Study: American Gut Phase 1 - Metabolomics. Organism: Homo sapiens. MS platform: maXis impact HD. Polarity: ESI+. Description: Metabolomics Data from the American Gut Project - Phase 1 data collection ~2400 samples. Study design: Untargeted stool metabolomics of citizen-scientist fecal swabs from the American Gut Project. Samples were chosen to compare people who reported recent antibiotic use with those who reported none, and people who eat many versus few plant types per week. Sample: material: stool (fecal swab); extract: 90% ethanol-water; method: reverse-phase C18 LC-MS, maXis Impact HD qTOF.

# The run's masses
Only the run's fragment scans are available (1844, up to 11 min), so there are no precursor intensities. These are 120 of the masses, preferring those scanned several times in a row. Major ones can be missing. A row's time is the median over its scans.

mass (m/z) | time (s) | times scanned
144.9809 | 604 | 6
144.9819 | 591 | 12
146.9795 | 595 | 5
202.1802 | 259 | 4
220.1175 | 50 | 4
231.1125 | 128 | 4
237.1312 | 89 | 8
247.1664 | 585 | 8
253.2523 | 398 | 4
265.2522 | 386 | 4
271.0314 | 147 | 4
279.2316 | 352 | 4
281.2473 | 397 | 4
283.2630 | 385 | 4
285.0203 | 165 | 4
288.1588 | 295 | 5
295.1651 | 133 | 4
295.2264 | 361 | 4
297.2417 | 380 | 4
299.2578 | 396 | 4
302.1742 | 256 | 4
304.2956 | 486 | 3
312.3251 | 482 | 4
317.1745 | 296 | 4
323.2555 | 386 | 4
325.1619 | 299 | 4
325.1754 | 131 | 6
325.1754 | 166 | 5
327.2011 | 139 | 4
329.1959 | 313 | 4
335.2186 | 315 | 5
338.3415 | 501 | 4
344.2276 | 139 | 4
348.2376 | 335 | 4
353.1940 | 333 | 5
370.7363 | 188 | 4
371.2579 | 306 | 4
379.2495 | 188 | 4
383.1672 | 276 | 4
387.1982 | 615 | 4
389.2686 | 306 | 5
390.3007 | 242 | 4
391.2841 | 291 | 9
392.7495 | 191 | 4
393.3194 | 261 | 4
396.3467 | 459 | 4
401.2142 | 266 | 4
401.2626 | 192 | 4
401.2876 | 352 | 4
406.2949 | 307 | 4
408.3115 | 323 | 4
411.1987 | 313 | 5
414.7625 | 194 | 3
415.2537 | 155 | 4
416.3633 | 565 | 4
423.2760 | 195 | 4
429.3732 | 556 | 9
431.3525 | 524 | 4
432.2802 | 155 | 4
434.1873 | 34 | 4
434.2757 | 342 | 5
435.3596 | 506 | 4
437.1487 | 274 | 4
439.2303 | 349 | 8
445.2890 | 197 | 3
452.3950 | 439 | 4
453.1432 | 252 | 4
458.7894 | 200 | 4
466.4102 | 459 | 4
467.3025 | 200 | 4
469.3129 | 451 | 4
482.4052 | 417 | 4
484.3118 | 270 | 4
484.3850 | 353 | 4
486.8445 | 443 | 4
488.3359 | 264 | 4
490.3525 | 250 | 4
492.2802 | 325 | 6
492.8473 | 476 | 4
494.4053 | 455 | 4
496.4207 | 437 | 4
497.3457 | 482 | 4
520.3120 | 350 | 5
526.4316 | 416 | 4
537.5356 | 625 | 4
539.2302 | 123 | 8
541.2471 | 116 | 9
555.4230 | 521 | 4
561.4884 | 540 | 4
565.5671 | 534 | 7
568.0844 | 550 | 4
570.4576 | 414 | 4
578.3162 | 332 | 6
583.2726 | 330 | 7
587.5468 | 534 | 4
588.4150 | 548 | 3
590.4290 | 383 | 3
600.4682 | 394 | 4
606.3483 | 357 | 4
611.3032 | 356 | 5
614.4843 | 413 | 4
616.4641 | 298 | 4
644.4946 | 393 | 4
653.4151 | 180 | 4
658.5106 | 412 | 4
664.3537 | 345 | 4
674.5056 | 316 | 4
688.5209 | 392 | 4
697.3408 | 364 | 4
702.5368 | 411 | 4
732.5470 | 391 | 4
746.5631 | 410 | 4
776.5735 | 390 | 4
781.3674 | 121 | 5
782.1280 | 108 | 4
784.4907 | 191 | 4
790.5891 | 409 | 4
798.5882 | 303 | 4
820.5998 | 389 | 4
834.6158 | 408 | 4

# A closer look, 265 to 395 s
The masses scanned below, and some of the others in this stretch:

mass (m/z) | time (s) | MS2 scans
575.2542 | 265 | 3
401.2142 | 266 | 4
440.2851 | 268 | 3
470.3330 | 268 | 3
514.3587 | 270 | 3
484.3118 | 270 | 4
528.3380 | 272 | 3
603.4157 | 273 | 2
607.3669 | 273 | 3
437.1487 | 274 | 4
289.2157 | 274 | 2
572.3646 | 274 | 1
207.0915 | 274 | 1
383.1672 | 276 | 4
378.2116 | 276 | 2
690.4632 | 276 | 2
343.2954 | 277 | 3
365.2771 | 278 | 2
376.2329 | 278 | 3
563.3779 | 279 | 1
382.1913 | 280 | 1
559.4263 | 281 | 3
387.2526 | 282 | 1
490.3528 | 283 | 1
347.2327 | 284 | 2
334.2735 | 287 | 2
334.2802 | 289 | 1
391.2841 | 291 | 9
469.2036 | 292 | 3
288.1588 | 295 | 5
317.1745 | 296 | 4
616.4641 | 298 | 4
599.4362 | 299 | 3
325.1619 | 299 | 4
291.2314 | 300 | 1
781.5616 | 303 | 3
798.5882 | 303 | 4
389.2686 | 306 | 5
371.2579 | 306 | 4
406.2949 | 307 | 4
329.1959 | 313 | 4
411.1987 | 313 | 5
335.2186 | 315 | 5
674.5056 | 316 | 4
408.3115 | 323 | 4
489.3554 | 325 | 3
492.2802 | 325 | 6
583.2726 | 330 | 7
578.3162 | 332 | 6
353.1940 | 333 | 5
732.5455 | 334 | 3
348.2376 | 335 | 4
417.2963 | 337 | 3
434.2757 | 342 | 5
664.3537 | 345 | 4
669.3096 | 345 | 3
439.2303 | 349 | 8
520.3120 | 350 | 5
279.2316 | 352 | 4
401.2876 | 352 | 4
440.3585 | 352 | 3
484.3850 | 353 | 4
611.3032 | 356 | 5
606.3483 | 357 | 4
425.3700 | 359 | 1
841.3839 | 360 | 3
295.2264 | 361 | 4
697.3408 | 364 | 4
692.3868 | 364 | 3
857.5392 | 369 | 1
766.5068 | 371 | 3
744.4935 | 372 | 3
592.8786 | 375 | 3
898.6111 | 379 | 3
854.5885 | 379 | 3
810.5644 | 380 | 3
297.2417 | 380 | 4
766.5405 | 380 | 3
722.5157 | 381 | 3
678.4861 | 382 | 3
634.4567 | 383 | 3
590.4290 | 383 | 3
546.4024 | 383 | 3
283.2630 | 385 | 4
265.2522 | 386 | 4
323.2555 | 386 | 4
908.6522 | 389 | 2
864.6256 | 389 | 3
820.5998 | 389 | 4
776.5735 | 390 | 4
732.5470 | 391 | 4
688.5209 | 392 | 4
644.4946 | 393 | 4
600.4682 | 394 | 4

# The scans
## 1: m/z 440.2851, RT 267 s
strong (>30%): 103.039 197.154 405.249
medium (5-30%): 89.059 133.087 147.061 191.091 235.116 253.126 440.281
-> Low-mass fragments fit 103.039 C4H7O3+, 89.059 C4H9O2+.

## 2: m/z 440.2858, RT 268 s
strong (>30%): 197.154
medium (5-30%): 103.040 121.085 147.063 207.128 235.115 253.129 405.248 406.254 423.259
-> Losses from the precursor: NH3 to 423.259, H2O + NH3 to 405.248.

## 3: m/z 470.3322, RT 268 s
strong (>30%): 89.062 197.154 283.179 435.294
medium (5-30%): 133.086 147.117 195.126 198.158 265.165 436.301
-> Losses from the precursor: H2O + NH3 to 435.294. Low-mass fragments fit 147.117 C11H15+.

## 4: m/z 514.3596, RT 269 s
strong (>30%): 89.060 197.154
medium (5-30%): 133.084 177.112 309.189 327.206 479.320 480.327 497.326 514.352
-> Low-mass fragments fit 89.060 C4H9O2+. Commonly read as 89.060 (polyethylene glycol unit), though other structures fit.

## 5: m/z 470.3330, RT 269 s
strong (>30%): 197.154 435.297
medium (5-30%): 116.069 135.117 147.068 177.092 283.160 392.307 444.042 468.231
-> Low-mass fragments fit 135.117 C10H15+.

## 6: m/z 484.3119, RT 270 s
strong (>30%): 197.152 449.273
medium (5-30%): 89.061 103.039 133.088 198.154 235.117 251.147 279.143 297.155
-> Losses from the precursor: H2O + NH3 to 449.273. Low-mass fragments fit 103.039 C4H7O3+.

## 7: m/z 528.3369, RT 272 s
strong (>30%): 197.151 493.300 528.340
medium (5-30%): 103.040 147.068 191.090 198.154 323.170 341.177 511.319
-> Losses from the precursor: H2O + NH3 to 493.300.

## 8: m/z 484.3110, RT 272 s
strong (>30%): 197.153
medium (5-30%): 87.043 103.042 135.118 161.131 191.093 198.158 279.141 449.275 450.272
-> Low-mass fragments fit 87.043 C4H7O2+.

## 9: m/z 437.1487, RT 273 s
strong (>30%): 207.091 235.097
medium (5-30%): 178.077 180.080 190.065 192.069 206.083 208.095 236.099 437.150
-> [M+H]+ of Losartan carboxylic acid (C22H21ClN6O2); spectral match. CCCCc1nc(Cl)c(C(=O)O)n1Cc1ccc(-c2ccccc2-c2nn[nH]n2)cc1.
Peak assignments:
m/z 437.150 C22H22ClN6O2+ precursor
m/z 235.097 C14H11N4+
m/z 207.091 C14H11N2+
m/z 206.083 C14H10N2+•
m/z 190.065 C14H8N+
m/z 180.080 C13H10N+
m/z 178.077 C14H10+•

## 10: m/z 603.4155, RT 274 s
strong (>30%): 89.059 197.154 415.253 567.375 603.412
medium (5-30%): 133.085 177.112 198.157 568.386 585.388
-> Low-mass fragments fit 89.059 C4H9O2+. Commonly read as 89.059 (polyethylene glycol unit), though other structures fit.

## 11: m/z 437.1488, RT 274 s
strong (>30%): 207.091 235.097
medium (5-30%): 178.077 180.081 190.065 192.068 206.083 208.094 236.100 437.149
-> [M+H]+ of Losartan carboxylic acid (C22H21ClN6O2); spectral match. CCCCc1nc(Cl)c(C(=O)O)n1Cc1ccc(-c2ccccc2-c2nn[nH]n2)cc1 A positional isomer or stereoisomer could give the same spectrum.
Peak assignments:
m/z 437.149 C22H22ClN6O2+ precursor
m/z 235.097 C14H11N4+
m/z 207.091 C14H11N2+
m/z 206.083 C14H10N2+•
m/z 190.065 C14H8N+
m/z 180.081 C13H10N+
m/z 178.077 C14H10+•

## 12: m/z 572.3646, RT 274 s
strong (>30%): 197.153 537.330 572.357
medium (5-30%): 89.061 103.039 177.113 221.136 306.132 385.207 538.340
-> Low-mass fragments fit 103.039 C4H7O3+.

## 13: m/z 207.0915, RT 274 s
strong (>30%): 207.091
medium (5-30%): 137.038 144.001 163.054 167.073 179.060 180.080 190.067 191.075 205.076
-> Ion C14H11N2+, likely [M+H]+ of C14H10N2; structure open.

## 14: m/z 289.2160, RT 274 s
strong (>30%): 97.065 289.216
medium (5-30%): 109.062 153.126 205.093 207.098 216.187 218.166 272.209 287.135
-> Ion C19H29O2+, likely [M+H]+ of C19H28O2; structure open.

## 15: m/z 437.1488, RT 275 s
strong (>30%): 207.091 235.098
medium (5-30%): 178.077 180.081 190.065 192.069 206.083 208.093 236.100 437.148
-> Level 2: Losartan carboxylic acid | C22H21ClN6O2 | [M+H]+ | CCCCc1nc(Cl)c(C(=O)O)n1Cc1ccc(-c2ccccc2-c2nn[nH]n2)cc1 A positional isomer or stereoisomer could give the same spectrum.
Peak assignments:
m/z 437.148 C22H22ClN6O2+ precursor
m/z 235.098 C14H11N4+
m/z 207.091 C14H11N2+
m/z 206.083 C14H10N2+•
m/z 190.065 C14H8N+
m/z 180.081 C13H10N+
m/z 178.077 C14H10+•

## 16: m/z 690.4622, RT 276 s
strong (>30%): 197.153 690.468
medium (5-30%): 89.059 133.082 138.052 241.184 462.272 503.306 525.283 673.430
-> Low-mass fragments fit 89.059 C4H9O2+. Commonly read as 89.059 (polyethylene glycol unit), though other structures fit.

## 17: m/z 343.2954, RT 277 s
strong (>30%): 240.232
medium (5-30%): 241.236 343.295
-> Ion formula C19H39N2O3+; adduct and structure open.
Peak assignments:
m/z 343.295 C19H39N2O3+ precursor
m/z 240.232 C15H30NO+

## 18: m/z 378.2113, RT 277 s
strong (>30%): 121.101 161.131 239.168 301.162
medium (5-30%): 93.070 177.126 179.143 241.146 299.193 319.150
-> Tentative composition C17H32NO8+. A better scan would help confirm this.

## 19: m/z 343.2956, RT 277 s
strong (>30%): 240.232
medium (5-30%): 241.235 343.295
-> Ion formula C19H39N2O3+; adduct and structure open. Class: Carboxylic acids and derivatives.
Peak assignments:
m/z 343.295 C19H39N2O3+ precursor
m/z 240.232 C15H30NO+

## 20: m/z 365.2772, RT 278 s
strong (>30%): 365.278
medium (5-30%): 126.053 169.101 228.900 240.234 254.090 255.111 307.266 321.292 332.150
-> [M+Na]+ of C19H38N2O3; a weak lead is Lauramidopropyl betaine, CCCCCCCCCCCC(=O)NCCC[N+](C)(C)CC(=O)[O-] or something close to it.

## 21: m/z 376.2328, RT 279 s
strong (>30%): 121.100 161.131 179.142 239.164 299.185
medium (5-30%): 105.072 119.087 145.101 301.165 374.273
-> Ion C18H34NO7+, likely [M+NH4]+ of C18H30O7; structure open. A better scan would help confirm this.
Peak assignments:
m/z 301.165 C15H25O6+ loss of C3H9NO
m/z 299.185 C16H27O5+ loss of C2H7NO2
m/z 239.164 C14H23O3+
m/z 179.142 C12H19O+
m/z 145.101 C11H13+
m/z 121.100 C9H13+

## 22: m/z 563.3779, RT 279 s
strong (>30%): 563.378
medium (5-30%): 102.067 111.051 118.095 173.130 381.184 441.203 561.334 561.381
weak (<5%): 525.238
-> Tentative composition C27H56NaO10+. This ion alone may not settle the call.

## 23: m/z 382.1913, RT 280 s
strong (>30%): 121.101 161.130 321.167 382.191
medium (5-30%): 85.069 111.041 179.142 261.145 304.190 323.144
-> Low-mass fragments fit 121.101 C9H13+.

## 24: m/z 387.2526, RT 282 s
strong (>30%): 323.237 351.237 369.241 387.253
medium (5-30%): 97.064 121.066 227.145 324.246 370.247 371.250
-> Ion C24H35O4+, likely [M+H]+ of C24H34O4; structure open.
Peak assignments:
m/z 387.253 C24H35O4+ precursor
m/z 369.241 C24H33O3+ loss of H2O
m/z 323.237 C23H31O+ loss of CH2O2 + H2O
m/z 97.064 C6H9O+
Chance of each structure:
14% 3,12-Dioxochol-4-en-24-oic Acid, CC(CCC(=O)O)C1CCC2C3CCC4=CC(=O)CCC4(C)C3CC(=O)C12C as [M+H]+
8% 3alpha-Hydroxy-12-oxo-5beta-chola-7,9(11)-dien-24-oic Acid, CC(CCC(=O)O)C1CCC2C3=CCC4CC(O)CCC4(C)C3=CC(=O)C21C as [M+H]+
6% 3,12-Dioxo-5beta-chol-8(14)-en-24-oic Acid, CC(CCC(=O)O)C1CCC2=C3CCC4CC(=O)CCC4(C)C3CC(=O)C21C as [M+H]+
5% 3a-7,12-diketo-cholanic-acid, CC(CCC(=O)O)C1CCC2C3C(=O)CC4CC(O)CCC4(C)C3CC(=O)C12C as [M+H-H2O]+
4% 7,12-Dioxochol-5-en-24-oic Acid, CC(CCC(=O)O)C1CCC2C3C(=O)C=C4CCCCC4(C)C3CC(=O)C12C as [M+H]+
63% not listed

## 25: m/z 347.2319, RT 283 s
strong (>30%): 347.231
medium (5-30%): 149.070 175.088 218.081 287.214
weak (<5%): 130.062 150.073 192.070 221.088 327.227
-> Tentative composition C20H31N2O3+. A better scan would help confirm this.

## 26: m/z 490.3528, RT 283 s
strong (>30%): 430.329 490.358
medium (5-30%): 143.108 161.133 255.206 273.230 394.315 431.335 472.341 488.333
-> Losses from the precursor: H2O to 472.341.

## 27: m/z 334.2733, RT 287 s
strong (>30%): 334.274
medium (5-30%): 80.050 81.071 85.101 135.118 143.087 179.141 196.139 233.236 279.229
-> Tentative composition C21H36NO2+.

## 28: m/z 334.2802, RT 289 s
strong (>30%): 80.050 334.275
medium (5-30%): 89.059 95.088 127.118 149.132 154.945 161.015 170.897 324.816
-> Low-mass fragments fit 89.059 C4H9O2+. Commonly read as 89.059 (polyethylene glycol unit), though other structures fit.

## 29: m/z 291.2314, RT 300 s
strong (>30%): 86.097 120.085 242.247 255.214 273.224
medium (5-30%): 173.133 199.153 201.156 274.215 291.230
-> Low-mass fragments fit 86.097 C5H12N+. Commonly read as 86.097 (leucine or isoleucine immonium), though other structures fit.

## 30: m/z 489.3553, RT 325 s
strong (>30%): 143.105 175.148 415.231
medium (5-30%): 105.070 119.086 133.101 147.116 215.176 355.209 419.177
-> Tentative composition C30H49O5+. A better scan would help confirm this.
Peak assignments:
m/z 175.148 C13H19+
m/z 147.116 C11H15+
m/z 119.086 C9H11+
m/z 105.070 C8H9+
Chance of each structure for C30H48O5 [M+H]+:
8% euscaphic acid, CC1CCC2(C(=O)O)CCC3(C)C(=CCC4C5(C)CC(O)C(O)C(C)(C)C5CCC43C)C2C1(C)O
7% Asiatic Acid, CC1CCC2(C(=O)O)CCC3(C)C(=CCC4C5(C)CC(O)C(O)C(C)(CO)C5CCC43C)C2C1C
85% not listed

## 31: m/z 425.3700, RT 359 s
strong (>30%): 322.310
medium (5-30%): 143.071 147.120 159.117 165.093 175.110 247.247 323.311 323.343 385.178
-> Low-mass fragments fit 159.117 C12H15+.

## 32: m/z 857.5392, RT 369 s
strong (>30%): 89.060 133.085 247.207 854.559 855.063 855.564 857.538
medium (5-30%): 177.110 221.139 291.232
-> Low-mass fragments fit 89.060 C4H9O2+. Commonly read as 89.060 (polyethylene glycol unit), though other structures fit.

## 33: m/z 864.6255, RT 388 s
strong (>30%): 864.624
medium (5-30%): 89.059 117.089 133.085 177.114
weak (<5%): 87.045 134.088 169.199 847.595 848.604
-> Tentative composition C42H90NO16+. A better scan would help confirm this.
Peak assignments:
m/z 864.624 C42H90NO16+ precursor
m/z 847.595 C42H87O16+ loss of NH3
m/z 89.059 C4H9O2+
m/z 87.045 C4H7O2+

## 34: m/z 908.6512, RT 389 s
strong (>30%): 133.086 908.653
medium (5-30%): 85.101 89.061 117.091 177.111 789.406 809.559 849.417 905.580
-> Ion C44H94NO17+, likely [M+NH4]+ of C44H90O17; structure open. A better scan would help confirm this.
Peak assignments:
m/z 908.653 C44H94NO17+ precursor
m/z 809.559 C42H81O14+
m/z 117.091 C6H13O2+
m/z 85.101 C6H13+
Chance of each structure for C44H90O17 [M+NH4]+:
24% CCCCCCCCCCCCOCCOCCOCCOCCOCCOCCOCCOCCOCCOCCOCCOCCOCCOCCOCCOCCO
76% not listed

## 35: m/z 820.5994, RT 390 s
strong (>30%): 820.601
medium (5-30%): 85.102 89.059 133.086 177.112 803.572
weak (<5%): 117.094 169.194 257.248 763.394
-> Ion C40H86NO15+, likely [M+NH4]+ of C40H82O15; structure open. A better scan would help confirm this.
Peak assignments:
m/z 820.601 C40H86NO15+ precursor
m/z 803.572 C40H83O15+ loss of NH3
m/z 89.059 C4H9O2+
Chance of each structure for C40H82O15 [M+NH4]+:
24% CCCCCCCCCCCCOCCOCCOCCOCCOCCOCCOCCOCCOCCOCCOCCOCCOCCOCCO
10% CCCCCCOCCOCCOCCOCCOCCOCCOCCOCCOCCOCCOCCOCCOCCOCCOCCCCCC
66% not listed

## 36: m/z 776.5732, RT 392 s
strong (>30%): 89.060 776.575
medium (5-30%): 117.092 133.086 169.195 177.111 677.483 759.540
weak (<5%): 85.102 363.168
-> [M+NH4]+ of C38H78O14; a weak lead is CCCCCCCCCCCCOCCOCCOCCOCCOCCOCCOCCOCCOCCOCCOCCOCCOCCO or something close to it.
Peak assignments:
m/z 677.483 C36H69O11+
m/z 169.195 C12H25+
m/z 89.060 C4H9O2+
m/z 85.102 C6H13+
Chance of each structure for C38H78O14 [M+NH4]+:
37% CCCCCCCCCCCCOCCOCCOCCOCCOCCOCCOCCOCCOCCOCCOCCOCCOCCO
63% not listed

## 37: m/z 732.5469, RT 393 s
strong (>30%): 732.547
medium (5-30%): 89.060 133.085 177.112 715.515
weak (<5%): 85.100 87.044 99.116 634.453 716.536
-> Ion formula C36H78NO13+; adduct and structure open.
Peak assignments:
m/z 732.547 C36H78NO13+ precursor
m/z 715.515 C36H75O13+ loss of NH3
m/z 634.453 C33H64NO10+
m/z 99.116 C7H15+
m/z 89.060 C4H9O2+
m/z 87.044 C4H7O2+

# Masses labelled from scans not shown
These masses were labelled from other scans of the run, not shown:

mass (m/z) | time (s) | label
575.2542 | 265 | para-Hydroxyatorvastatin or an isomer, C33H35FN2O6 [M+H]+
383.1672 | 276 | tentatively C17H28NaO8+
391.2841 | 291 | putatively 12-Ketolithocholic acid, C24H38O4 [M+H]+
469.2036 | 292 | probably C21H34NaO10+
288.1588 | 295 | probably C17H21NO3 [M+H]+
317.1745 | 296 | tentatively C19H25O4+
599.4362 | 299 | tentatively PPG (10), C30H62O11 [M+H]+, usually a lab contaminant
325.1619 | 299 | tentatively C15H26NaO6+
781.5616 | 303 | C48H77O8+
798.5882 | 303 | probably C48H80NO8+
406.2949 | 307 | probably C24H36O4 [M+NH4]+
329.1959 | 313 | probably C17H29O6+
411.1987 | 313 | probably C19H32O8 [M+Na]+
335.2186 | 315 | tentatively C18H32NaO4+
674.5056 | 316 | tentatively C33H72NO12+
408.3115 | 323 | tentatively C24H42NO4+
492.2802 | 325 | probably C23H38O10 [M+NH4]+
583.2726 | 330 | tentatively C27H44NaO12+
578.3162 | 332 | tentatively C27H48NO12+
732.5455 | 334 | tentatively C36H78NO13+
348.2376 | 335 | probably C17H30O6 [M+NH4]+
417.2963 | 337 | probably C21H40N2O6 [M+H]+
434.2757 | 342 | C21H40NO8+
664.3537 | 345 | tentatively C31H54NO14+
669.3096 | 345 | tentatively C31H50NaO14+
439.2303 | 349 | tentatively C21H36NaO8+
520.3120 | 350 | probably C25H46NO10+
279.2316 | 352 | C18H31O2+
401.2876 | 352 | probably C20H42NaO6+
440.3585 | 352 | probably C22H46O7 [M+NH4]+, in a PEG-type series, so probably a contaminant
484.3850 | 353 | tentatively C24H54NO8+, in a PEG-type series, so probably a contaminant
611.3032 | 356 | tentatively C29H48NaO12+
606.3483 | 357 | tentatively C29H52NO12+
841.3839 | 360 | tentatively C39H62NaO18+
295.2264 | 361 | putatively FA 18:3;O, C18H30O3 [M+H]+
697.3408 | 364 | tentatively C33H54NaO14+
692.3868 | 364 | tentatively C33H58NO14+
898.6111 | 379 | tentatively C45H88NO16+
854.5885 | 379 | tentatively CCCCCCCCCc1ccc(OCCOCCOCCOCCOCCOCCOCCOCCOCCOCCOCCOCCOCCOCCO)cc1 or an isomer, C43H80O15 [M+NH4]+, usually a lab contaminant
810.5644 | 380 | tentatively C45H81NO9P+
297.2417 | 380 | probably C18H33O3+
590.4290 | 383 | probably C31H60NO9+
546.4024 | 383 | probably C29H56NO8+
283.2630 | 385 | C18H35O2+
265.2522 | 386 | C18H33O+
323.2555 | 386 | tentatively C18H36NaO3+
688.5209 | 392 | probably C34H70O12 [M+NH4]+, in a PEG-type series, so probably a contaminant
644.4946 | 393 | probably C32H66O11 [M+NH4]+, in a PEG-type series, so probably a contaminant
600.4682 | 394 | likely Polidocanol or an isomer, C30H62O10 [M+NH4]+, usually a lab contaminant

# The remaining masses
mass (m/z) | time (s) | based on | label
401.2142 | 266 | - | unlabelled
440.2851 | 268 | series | probably a PEG-type polymer or detergent, in a series 44.026 Da apart in neutral mass
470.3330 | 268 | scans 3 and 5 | unlabelled
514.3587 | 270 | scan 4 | unlabelled
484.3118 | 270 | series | probably a PEG-type polymer or detergent, in a series 44.026 Da apart in neutral mass
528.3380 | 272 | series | probably a PEG-type polymer or detergent, in a series 44.026 Da apart in neutral mass
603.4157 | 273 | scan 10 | unlabelled
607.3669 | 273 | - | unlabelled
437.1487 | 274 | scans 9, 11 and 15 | putatively Losartan carboxylic acid, C22H21ClN6O2 [M+H]+
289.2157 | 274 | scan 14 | probably C19H28O2 [M+H]+
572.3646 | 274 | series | probably a PEG-type polymer or detergent, in a series 44.026 Da apart in neutral mass
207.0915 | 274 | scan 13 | probably C14H10N2 [M+H]+
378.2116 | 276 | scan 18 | tentatively C17H32NO8+
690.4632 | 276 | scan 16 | unlabelled
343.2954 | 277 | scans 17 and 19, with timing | probably [M+H]+ of the molecule that gives 365.2771 (tentatively Lauramidopropyl betaine or an isomer), usually a lab contaminant
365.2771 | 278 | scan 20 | tentatively Lauramidopropyl betaine or an isomer, C19H38N2O3 [M+Na]+, usually a lab contaminant
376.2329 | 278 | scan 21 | probably C18H30O7 [M+NH4]+
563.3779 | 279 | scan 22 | tentatively C27H56NaO10+
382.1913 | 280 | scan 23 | unlabelled
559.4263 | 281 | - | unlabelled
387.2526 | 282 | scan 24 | probably C24H34O4 [M+H]+
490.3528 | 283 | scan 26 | unlabelled
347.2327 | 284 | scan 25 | tentatively C20H31N2O3+
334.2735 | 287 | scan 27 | tentatively C21H36NO2+
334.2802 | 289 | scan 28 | unlabelled
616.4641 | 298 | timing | probably [M+NH4]+ of the molecule that gives 599.4362 (tentatively PPG (10)), usually a lab contaminant
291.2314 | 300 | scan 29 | unlabelled
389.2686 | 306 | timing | probably [M+H]+ of the molecule that gives 406.2949 (C24H36O4)
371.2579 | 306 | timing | probably [M+H-H2O]+ of the molecule that gives 406.2949 (C24H36O4)
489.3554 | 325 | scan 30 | tentatively C30H49O5+
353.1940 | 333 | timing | probably [M+Na]+ of the molecule that gives 348.2376 (C17H30O6)
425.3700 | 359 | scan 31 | unlabelled
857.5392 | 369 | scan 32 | unlabelled
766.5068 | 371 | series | probably a PEG-type polymer or detergent, in a series 44.026 Da apart in neutral mass
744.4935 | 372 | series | probably a PEG-type polymer or detergent, in a series 44.026 Da apart in neutral mass
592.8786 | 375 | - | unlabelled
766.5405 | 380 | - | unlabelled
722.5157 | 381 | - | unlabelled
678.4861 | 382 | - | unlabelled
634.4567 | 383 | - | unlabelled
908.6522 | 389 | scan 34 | probably C44H90O17 [M+NH4]+, in a PEG-type series, so probably a contaminant
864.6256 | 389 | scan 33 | tentatively C42H90NO16+, in a PEG-type series, so probably a contaminant
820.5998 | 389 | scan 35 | probably C40H82O15 [M+NH4]+, in a PEG-type series, so probably a contaminant
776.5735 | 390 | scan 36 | tentatively CCCCCCCCCCCCOCCOCCOCCOCCOCCOCCOCCOCCOCCOCCOCCOCCOCCO or an isomer, C38H78O14 [M+NH4]+, usually a lab contaminant
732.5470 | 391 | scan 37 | C36H78NO13+, in a PEG-type series, so probably a contaminant

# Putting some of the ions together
- At 278 s, 2 masses probably come from one molecule, tentatively Lauramidopropyl betaine or an isomer (C19H38N2O3), usually a lab contaminant: 365.2771 [M+Na]+ and 343.2954 [M+H]+.
- At 299 s, 2 masses probably come from one molecule, tentatively PPG (10) (C30H62O11), usually a lab contaminant: 599.4362 [M+H]+ and 616.4641 [M+NH4]+.
- At 307 s, 3 masses probably come from one molecule, C24H36O4: 406.2949 [M+NH4]+, 389.2686 [M+H]+ and 371.2579 [M+H-H2O]+.
- At 335 s, 2 masses probably come from one molecule, C17H30O6: 348.2376 [M+NH4]+ and 353.1940 [M+Na]+.